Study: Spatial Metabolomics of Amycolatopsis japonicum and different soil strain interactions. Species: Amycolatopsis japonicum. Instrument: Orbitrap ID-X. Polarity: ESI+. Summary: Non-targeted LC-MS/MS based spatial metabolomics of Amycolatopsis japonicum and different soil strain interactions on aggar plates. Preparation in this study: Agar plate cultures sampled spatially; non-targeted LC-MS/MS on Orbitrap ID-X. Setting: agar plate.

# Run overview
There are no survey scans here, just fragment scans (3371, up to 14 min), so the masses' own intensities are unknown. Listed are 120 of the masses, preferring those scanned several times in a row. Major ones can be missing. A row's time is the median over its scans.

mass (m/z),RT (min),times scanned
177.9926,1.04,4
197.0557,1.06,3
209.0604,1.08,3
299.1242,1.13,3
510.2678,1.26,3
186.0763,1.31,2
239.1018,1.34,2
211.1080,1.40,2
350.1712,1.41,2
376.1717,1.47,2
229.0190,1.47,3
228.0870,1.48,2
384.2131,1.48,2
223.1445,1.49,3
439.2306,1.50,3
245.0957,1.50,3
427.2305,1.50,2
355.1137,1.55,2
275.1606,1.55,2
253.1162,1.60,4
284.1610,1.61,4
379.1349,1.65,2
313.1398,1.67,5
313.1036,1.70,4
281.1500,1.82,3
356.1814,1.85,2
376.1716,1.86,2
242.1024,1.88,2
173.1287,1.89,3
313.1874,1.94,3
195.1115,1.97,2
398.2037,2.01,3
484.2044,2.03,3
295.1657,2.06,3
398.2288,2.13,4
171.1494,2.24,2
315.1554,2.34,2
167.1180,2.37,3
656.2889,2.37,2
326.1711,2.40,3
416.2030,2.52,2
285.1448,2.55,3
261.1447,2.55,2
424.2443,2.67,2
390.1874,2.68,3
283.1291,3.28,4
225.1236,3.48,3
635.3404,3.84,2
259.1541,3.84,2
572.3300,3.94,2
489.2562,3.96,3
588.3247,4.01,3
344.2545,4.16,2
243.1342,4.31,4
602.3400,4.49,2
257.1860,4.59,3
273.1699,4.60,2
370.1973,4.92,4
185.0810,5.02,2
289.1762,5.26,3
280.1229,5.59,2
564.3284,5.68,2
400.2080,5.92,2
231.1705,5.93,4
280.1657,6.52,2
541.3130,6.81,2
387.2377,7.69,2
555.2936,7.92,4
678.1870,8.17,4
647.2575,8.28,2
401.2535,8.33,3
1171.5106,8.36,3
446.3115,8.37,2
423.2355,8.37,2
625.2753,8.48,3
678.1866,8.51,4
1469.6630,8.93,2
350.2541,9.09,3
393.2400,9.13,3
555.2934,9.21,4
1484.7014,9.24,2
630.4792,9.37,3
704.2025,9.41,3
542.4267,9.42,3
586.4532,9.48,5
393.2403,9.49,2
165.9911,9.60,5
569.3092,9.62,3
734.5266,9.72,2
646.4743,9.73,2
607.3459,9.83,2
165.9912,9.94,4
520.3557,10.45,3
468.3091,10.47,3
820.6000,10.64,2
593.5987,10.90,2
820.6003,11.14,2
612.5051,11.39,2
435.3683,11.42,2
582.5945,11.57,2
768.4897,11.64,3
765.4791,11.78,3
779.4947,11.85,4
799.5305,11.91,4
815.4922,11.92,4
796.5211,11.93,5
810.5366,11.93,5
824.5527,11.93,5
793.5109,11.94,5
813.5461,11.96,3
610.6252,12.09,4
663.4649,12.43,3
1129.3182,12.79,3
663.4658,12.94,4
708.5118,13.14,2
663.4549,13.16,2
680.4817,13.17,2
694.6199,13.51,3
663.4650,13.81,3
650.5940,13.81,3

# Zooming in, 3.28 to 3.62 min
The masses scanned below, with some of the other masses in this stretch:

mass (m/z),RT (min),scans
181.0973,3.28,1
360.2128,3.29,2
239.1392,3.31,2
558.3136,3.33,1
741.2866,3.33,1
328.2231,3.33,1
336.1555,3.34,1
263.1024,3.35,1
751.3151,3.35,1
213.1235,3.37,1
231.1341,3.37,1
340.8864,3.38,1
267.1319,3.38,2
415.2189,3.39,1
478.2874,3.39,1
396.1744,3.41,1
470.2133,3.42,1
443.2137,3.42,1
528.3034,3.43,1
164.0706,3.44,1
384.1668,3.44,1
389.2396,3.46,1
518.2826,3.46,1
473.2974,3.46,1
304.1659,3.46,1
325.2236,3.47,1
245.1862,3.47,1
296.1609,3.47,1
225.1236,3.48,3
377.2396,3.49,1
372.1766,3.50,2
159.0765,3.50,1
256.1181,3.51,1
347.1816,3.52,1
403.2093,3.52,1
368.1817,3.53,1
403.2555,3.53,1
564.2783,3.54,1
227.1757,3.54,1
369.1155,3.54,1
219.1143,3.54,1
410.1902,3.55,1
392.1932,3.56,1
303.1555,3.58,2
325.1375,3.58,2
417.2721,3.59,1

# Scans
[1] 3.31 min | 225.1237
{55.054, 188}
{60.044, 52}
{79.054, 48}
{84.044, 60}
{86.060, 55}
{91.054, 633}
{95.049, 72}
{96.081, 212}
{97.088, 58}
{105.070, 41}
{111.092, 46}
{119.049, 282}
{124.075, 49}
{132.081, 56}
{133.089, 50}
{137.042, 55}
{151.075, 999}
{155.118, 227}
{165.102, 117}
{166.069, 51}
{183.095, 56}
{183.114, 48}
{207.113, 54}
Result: C11H17N2O3+; most likely C11H16N2O3 as [M+H]+. No structure assigned.
Annotated peaks:
  55.054 C4H7+
  60.044 C2H6NO+
  79.054 C6H7+
  84.044 C4H6NO+
  86.060 C4H8NO+
  91.054 C7H7+
  95.049 C6H7O+
  96.081 C6H10N+
  105.070 C8H9+
  111.092 C6H11N2+
  119.049 C8H7O+
  124.075 C7H10NO+
  132.081 C9H10N+ loss of C2H7NO3
  151.075 C9H11O2+ loss of C2H6N2O
  155.118 C8H15N2O+ loss of C3H2O2
  165.102 C9H13N2O+ loss of C2H4O2
  183.114 C9H15N2O2+ loss of C2H2O
  207.113 C11H15N2O2+ loss of H2O

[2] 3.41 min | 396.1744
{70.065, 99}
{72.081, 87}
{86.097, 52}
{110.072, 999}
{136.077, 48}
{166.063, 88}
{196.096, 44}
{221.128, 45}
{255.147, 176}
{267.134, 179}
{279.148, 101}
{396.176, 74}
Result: Small ions: 86.097 C5H12N+, 72.081 C4H10N+, 70.065 C4H8N+.

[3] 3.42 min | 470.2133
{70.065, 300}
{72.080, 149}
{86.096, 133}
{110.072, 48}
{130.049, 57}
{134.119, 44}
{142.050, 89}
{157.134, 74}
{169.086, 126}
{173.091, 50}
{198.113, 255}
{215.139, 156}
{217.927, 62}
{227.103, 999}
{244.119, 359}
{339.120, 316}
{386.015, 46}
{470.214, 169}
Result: Tentative formulas, best first: C21H32N3O9+, score 0.52. Under C21H32N3O9+: fragment formulas: 339.120 C15H19N2O7+, 244.119 C11H18NO5+, 227.103 C10H15N2O4+, 215.139 C10H19N2O3+, 198.113 C10H16NO3+, 173.091 C7H13N2O3+, 169.086 C9H13O3+, 157.134 C8H17N2O+, 142.050 C6H8NO3+, 130.049 C5H8NO3+, 110.072 C5H8N3+, 86.096 C5H12N+, 72.080 C4H10N+, 70.065 C4H8N+.

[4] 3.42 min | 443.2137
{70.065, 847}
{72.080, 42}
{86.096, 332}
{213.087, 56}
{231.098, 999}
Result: Small ions: 86.096 C5H12N+, 70.065 C4H8N+. Often a marker: 86.096 (leucine or isoleucine immonium), 70.065 (proline immonium); isomers are possible. Tentative formulas, best first: C19H31N4O8+, score 0.21.

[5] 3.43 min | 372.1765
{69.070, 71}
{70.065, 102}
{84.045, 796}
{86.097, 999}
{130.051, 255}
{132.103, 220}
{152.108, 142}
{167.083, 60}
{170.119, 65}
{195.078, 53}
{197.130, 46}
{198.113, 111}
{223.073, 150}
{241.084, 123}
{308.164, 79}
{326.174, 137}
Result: The ion is C16H26N3O7+. Likely class: Carboxylic acids and derivatives.
Annotated peaks:
  69.070 C5H9+
  70.065 C4H8N+
  84.045 C4H6NO+
  86.097 C5H12N+
  130.051 C5H8NO3+
  132.103 C6H14NO2+
  152.108 C9H14NO+
  223.073 C13H9N3O+•
  241.084 C13H11N3O2+•

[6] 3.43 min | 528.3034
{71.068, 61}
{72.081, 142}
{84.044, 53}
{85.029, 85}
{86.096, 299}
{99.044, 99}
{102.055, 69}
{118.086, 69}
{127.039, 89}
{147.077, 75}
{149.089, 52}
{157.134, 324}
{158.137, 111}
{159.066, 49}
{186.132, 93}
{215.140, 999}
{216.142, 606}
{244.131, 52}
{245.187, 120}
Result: Small ions: 157.134 C8H17N2O+, 127.039 C6H7O3+, 118.086 C5H12NO2+, 102.055 C4H8NO2+, 99.044 C5H7O2+, 86.096 C5H12N+, 85.029 C4H5O2+, 84.044 C4H6NO+, 72.081 C4H10N+. Often a marker: 86.096 (leucine or isoleucine immonium); isomers are possible.

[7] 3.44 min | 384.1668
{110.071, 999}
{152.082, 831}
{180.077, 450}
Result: C19H22N5O4+; most likely C19H21N5O4 as [M+H]+. No structure assigned.
Structure candidates for C19H21N5O4 [M+H]+, most likely first:
  0.21 CC(=O)NC(Cc1cnc[nH]1)C(=O)NC(Cc1c[nH]c2ccccc12)C(=O)O (in silico)
  0.79 none of these
Annotated peaks:
  110.071 C5H8N3+
  152.082 C7H10N3O+
  180.077 C8H10N3O2+

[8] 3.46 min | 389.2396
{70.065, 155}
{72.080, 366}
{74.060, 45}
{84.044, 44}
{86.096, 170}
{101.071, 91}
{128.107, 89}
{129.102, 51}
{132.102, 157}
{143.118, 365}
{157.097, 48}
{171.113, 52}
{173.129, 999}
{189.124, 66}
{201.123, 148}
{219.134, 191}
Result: C17H33N4O6+; most likely C17H32N4O6 as [M+H]+. No structure assigned.
Annotated peaks:
  70.065 C4H8N+
  72.080 C4H10N+
  74.060 C3H8NO+
  84.044 C4H6NO+
  86.096 C5H12N+
  101.071 C4H9N2O+
  128.107 C7H14NO+
  129.102 C6H13N2O+
  132.102 C6H14NO2+
  143.118 C7H15N2O+
  157.097 C7H13N2O2+
  171.113 C8H15N2O2+
  173.129 C8H17N2O2+
  189.124 C8H17N2O3+
  201.123 C9H17N2O3+
  219.134 C9H19N2O4+

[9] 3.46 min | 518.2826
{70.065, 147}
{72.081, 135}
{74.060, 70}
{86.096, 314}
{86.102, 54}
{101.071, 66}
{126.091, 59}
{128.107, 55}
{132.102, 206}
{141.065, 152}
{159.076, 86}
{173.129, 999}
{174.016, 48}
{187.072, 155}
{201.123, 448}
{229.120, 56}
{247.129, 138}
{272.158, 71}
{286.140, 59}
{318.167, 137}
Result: C22H40N5O9+; most likely C22H39N5O9 as [M+H]+. No structure assigned. Likely class: Carboxylic acids and derivatives.
Annotated peaks:
  70.065 C4H8N+
  72.081 C4H10N+
  74.060 C3H8NO+
  86.096 C5H12N+
  101.071 C4H9N2O+
  126.091 C7H12NO+
  128.107 C7H14NO+
  132.102 C6H14NO2+
  141.065 C6H9N2O2+
  159.076 C6H11N2O3+
  173.129 C8H17N2O2+
  187.072 C7H11N2O4+
  201.123 C9H17N2O3+
  247.129 C10H19N2O5+
  286.140 C12H20N3O5+
  318.167 C13H24N3O6+

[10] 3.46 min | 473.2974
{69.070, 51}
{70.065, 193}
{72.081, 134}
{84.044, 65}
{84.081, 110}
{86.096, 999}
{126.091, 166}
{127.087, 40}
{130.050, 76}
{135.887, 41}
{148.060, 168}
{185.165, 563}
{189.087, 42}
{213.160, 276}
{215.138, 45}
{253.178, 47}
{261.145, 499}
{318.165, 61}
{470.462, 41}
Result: C22H41N4O7+; most likely C22H40N4O7 as [M+H]+. No structure assigned.
Annotated peaks:
  69.070 C5H9+
  70.065 C4H8N+
  72.081 C4H10N+
  84.044 C4H6NO+
  84.081 C5H10N+
  86.096 C5H12N+
  126.091 C7H12NO+
  127.087 C6H11N2O+
  130.050 C5H8NO3+
  148.060 C5H10NO4+
  185.165 C10H21N2O+
  189.087 C7H13N2O4+
  213.160 C11H21N2O2+
  215.138 C10H19N2O3+
  261.145 C11H21N2O5+
  318.165 C13H24N3O6+

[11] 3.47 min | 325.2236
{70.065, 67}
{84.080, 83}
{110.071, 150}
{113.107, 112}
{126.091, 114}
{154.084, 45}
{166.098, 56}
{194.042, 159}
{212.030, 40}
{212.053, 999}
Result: Small ions: 126.091 C7H12NO+, 113.107 C6H13N2+, 110.071 C5H8N3+, 84.080 C5H10N+, 70.065 C4H8N+. Often a marker: 110.071 (histidine immonium); isomers are possible.

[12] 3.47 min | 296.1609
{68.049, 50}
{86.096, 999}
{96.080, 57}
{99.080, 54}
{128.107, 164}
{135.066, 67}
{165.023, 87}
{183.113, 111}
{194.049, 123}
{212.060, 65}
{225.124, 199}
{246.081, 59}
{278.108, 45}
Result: Ion formula probably C14H22N3O4+.
Annotated peaks:
  68.049 C4H6N+
  86.096 C5H12N+
  96.080 C6H10N+
  99.080 C6H11O+
  128.107 C7H14NO+
  183.113 C9H15N2O2+
  225.124 C11H17N2O3+ loss of C3H5NO

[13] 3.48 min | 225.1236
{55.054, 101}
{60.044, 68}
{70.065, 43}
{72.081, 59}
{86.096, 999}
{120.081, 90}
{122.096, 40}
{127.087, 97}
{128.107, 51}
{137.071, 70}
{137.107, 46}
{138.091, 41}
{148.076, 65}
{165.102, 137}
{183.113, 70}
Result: The ion is C11H17N2O3+.
Annotated peaks:
  55.054 C4H7+
  60.044 C2H6NO+
  70.065 C4H8N+
  72.081 C4H10N+
  86.096 C5H12N+
  120.081 C8H10N+
  122.096 C8H12N+
  127.087 C6H11N2O+ loss of C5H6O2
  128.107 C7H14NO+ loss of C4H3NO2
  137.071 C7H9N2O+ loss of C4H8O2
  137.107 C8H13N2+ loss of C3H4O3
  138.091 C8H12NO+ loss of C3H5NO2
  148.076 C9H10NO+ loss of C2H7NO2
  165.102 C9H13N2O+ loss of C2H4O2
  183.113 C9H15N2O2+ loss of C2H2O

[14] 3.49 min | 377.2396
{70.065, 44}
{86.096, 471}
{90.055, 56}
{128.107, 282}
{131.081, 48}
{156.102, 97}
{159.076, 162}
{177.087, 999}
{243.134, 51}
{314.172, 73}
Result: Tentative formulas, best first: C16H33N4O6+, score 0.90. If right, neutral C16H32N4O6, [M+H]+. Under C16H33N4O6+: fragments: 314.172 C14H24N3O5+, 243.134 C11H19N2O4+, 177.087 C6H13N2O4+, 159.076 C6H11N2O3+, 156.102 C8H14NO2+, 131.081 C5H11N2O2+, 128.107 C7H14NO+, 90.055 C3H8NO2+, 86.096 C5H12N+, 70.065 C4H8N+.

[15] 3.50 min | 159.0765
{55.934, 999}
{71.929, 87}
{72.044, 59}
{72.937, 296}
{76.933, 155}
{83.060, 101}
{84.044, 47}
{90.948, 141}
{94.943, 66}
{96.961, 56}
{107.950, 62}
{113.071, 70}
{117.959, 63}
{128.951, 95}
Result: Ion formula probably C6H11N2O3+. Much of the strong signal is not assigned to this ion.

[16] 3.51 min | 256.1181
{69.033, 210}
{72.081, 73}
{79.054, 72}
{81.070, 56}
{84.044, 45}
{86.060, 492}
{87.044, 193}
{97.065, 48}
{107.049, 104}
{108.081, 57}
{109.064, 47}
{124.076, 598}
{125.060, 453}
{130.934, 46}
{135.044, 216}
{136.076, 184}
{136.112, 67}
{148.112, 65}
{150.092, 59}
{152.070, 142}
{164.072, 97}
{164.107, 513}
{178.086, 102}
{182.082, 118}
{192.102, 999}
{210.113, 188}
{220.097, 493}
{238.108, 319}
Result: C12H18NO5+; most likely C12H17NO5 as [M+H]+. No structure assigned.
Annotated peaks:
  69.033 C4H5O+
  72.081 C4H10N+
  79.054 C6H7+
  81.070 C6H9+
  84.044 C4H6NO+
  86.060 C4H8NO+
  87.044 C4H7O2+
  97.065 C6H9O+
  107.049 C7H7O+
  108.081 C7H10N+
  109.064 C7H9O+
  124.076 C7H10NO+
  125.060 C7H9O2+
  135.044 C8H7O2+
  136.076 C8H10NO+
  136.112 C9H14N+
  148.112 C10H14N+
  150.092 C9H12NO+
  152.070 C8H10NO2+
  164.107 C10H14NO+ loss of C2H4O4
  178.086 C10H12NO2+ loss of C2H6O3
  192.102 C11H14NO2+ loss of CH2O2 + H2O
  210.113 C11H16NO3+ loss of CH2O2
  220.097 C12H14NO3+ loss of 2 H2O
  238.108 C12H16NO4+ loss of H2O

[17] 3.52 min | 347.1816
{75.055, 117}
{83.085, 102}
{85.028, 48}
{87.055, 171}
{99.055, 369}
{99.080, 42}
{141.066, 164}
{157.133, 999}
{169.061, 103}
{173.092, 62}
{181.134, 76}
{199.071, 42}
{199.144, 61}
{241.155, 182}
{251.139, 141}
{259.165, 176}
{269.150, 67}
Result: Ion formula probably C15H27N2O7+.
Annotated peaks:
  75.055 C2H7N2O+
  83.085 C6H11+
  85.028 C4H5O2+
  87.055 C3H7N2O+
  99.055 C4H7N2O+
  99.080 C6H11O+
  141.066 C6H9N2O2+
  157.133 C8H17N2O+
  169.061 C7H9N2O3+
  173.092 C7H13N2O3+
  181.134 C10H17N2O+
  199.071 C8H11N2O4+
  199.144 C10H19N2O2+
  241.155 C12H21N2O3+
  251.139 C13H19N2O3+
  259.165 C12H23N2O4+ loss of C3H4O3
  269.150 C13H21N2O4+ loss of C2H6O3

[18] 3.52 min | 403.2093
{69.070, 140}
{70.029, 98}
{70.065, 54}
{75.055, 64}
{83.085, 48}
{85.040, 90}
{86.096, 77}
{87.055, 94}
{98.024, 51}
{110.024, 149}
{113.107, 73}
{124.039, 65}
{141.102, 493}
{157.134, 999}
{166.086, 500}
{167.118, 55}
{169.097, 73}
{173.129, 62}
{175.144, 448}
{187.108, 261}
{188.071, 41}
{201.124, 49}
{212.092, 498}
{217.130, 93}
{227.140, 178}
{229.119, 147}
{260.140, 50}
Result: Small ions: 173.129 C8H17N2O2+, 169.097 C8H13N2O2+, 166.086 C9H12NO2+, 157.134 C8H17N2O+, 141.102 C7H13N2O+, 124.039 C6H6NO2+, 113.107 C6H13N2+, 110.024 C5H4NO2+, 98.024 C4H4NO2+, 87.055 C3H7N2O+, 86.096 C5H12N+, 85.040 C3H5N2O+, 75.055 C2H7N2O+, 70.065 C4H8N+, 70.029 C3H4NO+, 69.070 C5H9+. Tentative formulas, best first: C19H27N6O4+, score 0.23.

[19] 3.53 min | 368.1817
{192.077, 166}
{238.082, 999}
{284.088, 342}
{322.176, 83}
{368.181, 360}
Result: Ion formula probably C17H26N3O6+.
Annotated peaks:
  192.077 C9H10N3O2+
  238.082 C10H12N3O4+
  284.088 C11H14N3O6+ loss of C6H12
  322.176 C16H24N3O4+ loss of CH2O2
  368.181 C17H26N3O6+ (precursor)

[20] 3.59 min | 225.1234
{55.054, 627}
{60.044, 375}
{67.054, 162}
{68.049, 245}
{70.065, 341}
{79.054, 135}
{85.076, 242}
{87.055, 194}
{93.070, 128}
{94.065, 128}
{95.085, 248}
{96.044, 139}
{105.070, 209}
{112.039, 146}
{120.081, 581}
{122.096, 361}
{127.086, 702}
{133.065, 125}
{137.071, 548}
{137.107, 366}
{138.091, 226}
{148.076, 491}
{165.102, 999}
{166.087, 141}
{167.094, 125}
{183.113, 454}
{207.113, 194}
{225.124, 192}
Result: C11H17N2O3+; most likely C11H16N2O3 as [M+H]+. No structure assigned.
Annotated peaks:
  55.054 C4H7+
  60.044 C2H6NO+
  67.054 C5H7+
  68.049 C4H6N+
  70.065 C4H8N+
  79.054 C6H7+
  85.076 C4H9N2+
  87.055 C3H7N2O+
  93.070 C7H9+
  94.065 C6H8N+
  95.085 C7H11+
  96.044 C5H6NO+
  105.070 C8H9+
  112.039 C5H6NO2+
  120.081 C8H10N+
  122.096 C8H12N+
  127.086 C6H11N2O+ loss of C5H6O2
  133.065 C9H9O+ loss of C2H8N2O2
  137.071 C7H9N2O+ loss of C4H8O2
  137.107 C8H13N2+ loss of C3H4O3
  138.091 C8H12NO+ loss of C3H5NO2
  148.076 C9H10NO+ loss of C2H7NO2
  165.102 C9H13N2O+ loss of C2H4O2
  166.087 C9H12NO2+ loss of C2H5NO
  167.094 C9H13NO2+•
  183.113 C9H15N2O2+ loss of C2H2O
  207.113 C11H15N2O2+ loss of H2O
  225.124 C11H17N2O3+ (precursor)

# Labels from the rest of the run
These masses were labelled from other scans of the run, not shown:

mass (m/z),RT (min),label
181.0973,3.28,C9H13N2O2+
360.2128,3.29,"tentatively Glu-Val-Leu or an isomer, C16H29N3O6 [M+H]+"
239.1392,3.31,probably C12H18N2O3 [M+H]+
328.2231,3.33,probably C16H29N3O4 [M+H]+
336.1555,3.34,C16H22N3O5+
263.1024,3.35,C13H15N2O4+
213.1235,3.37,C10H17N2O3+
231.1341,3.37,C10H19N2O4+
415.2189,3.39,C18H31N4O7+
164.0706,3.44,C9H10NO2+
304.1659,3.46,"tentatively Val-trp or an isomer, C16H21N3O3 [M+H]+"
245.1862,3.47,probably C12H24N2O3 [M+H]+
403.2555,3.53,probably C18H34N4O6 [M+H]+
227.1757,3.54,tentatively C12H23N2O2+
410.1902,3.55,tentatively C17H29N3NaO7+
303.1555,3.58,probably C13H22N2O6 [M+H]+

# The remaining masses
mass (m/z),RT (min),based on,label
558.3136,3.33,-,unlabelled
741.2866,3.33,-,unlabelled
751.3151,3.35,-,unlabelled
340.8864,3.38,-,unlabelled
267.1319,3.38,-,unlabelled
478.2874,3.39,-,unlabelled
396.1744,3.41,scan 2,unlabelled
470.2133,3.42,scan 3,unlabelled
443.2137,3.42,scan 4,unlabelled
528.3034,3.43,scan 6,unlabelled
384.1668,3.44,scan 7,probably C19H21N5O4 [M+H]+
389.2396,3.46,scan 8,probably C17H32N4O6 [M+H]+
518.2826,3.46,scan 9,probably C22H39N5O9 [M+H]+
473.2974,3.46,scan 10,probably C22H40N4O7 [M+H]+
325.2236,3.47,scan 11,unlabelled
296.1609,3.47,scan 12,tentatively C14H22N3O4+
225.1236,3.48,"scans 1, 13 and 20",probably C11H16N2O3 [M+H]+
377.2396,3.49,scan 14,unlabelled
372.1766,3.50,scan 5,C16H26N3O7+
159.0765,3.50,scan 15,tentatively C6H11N2O3+ (the spectrum may be mixed)
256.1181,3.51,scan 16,probably C12H17NO5 [M+H]+
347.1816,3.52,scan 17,tentatively C15H27N2O7+
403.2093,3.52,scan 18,unlabelled
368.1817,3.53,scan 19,tentatively C17H26N3O6+
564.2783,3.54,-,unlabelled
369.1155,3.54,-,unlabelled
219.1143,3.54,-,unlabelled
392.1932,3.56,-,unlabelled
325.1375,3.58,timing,probably [M+Na]+ of the molecule that gives 303.1555 (C13H22N2O6)
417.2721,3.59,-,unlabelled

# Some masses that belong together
- At 3.58 min, 2 masses probably come from one molecule, C13H22N2O6: 303.1555 [M+H]+ and 325.1375 [M+Na]+.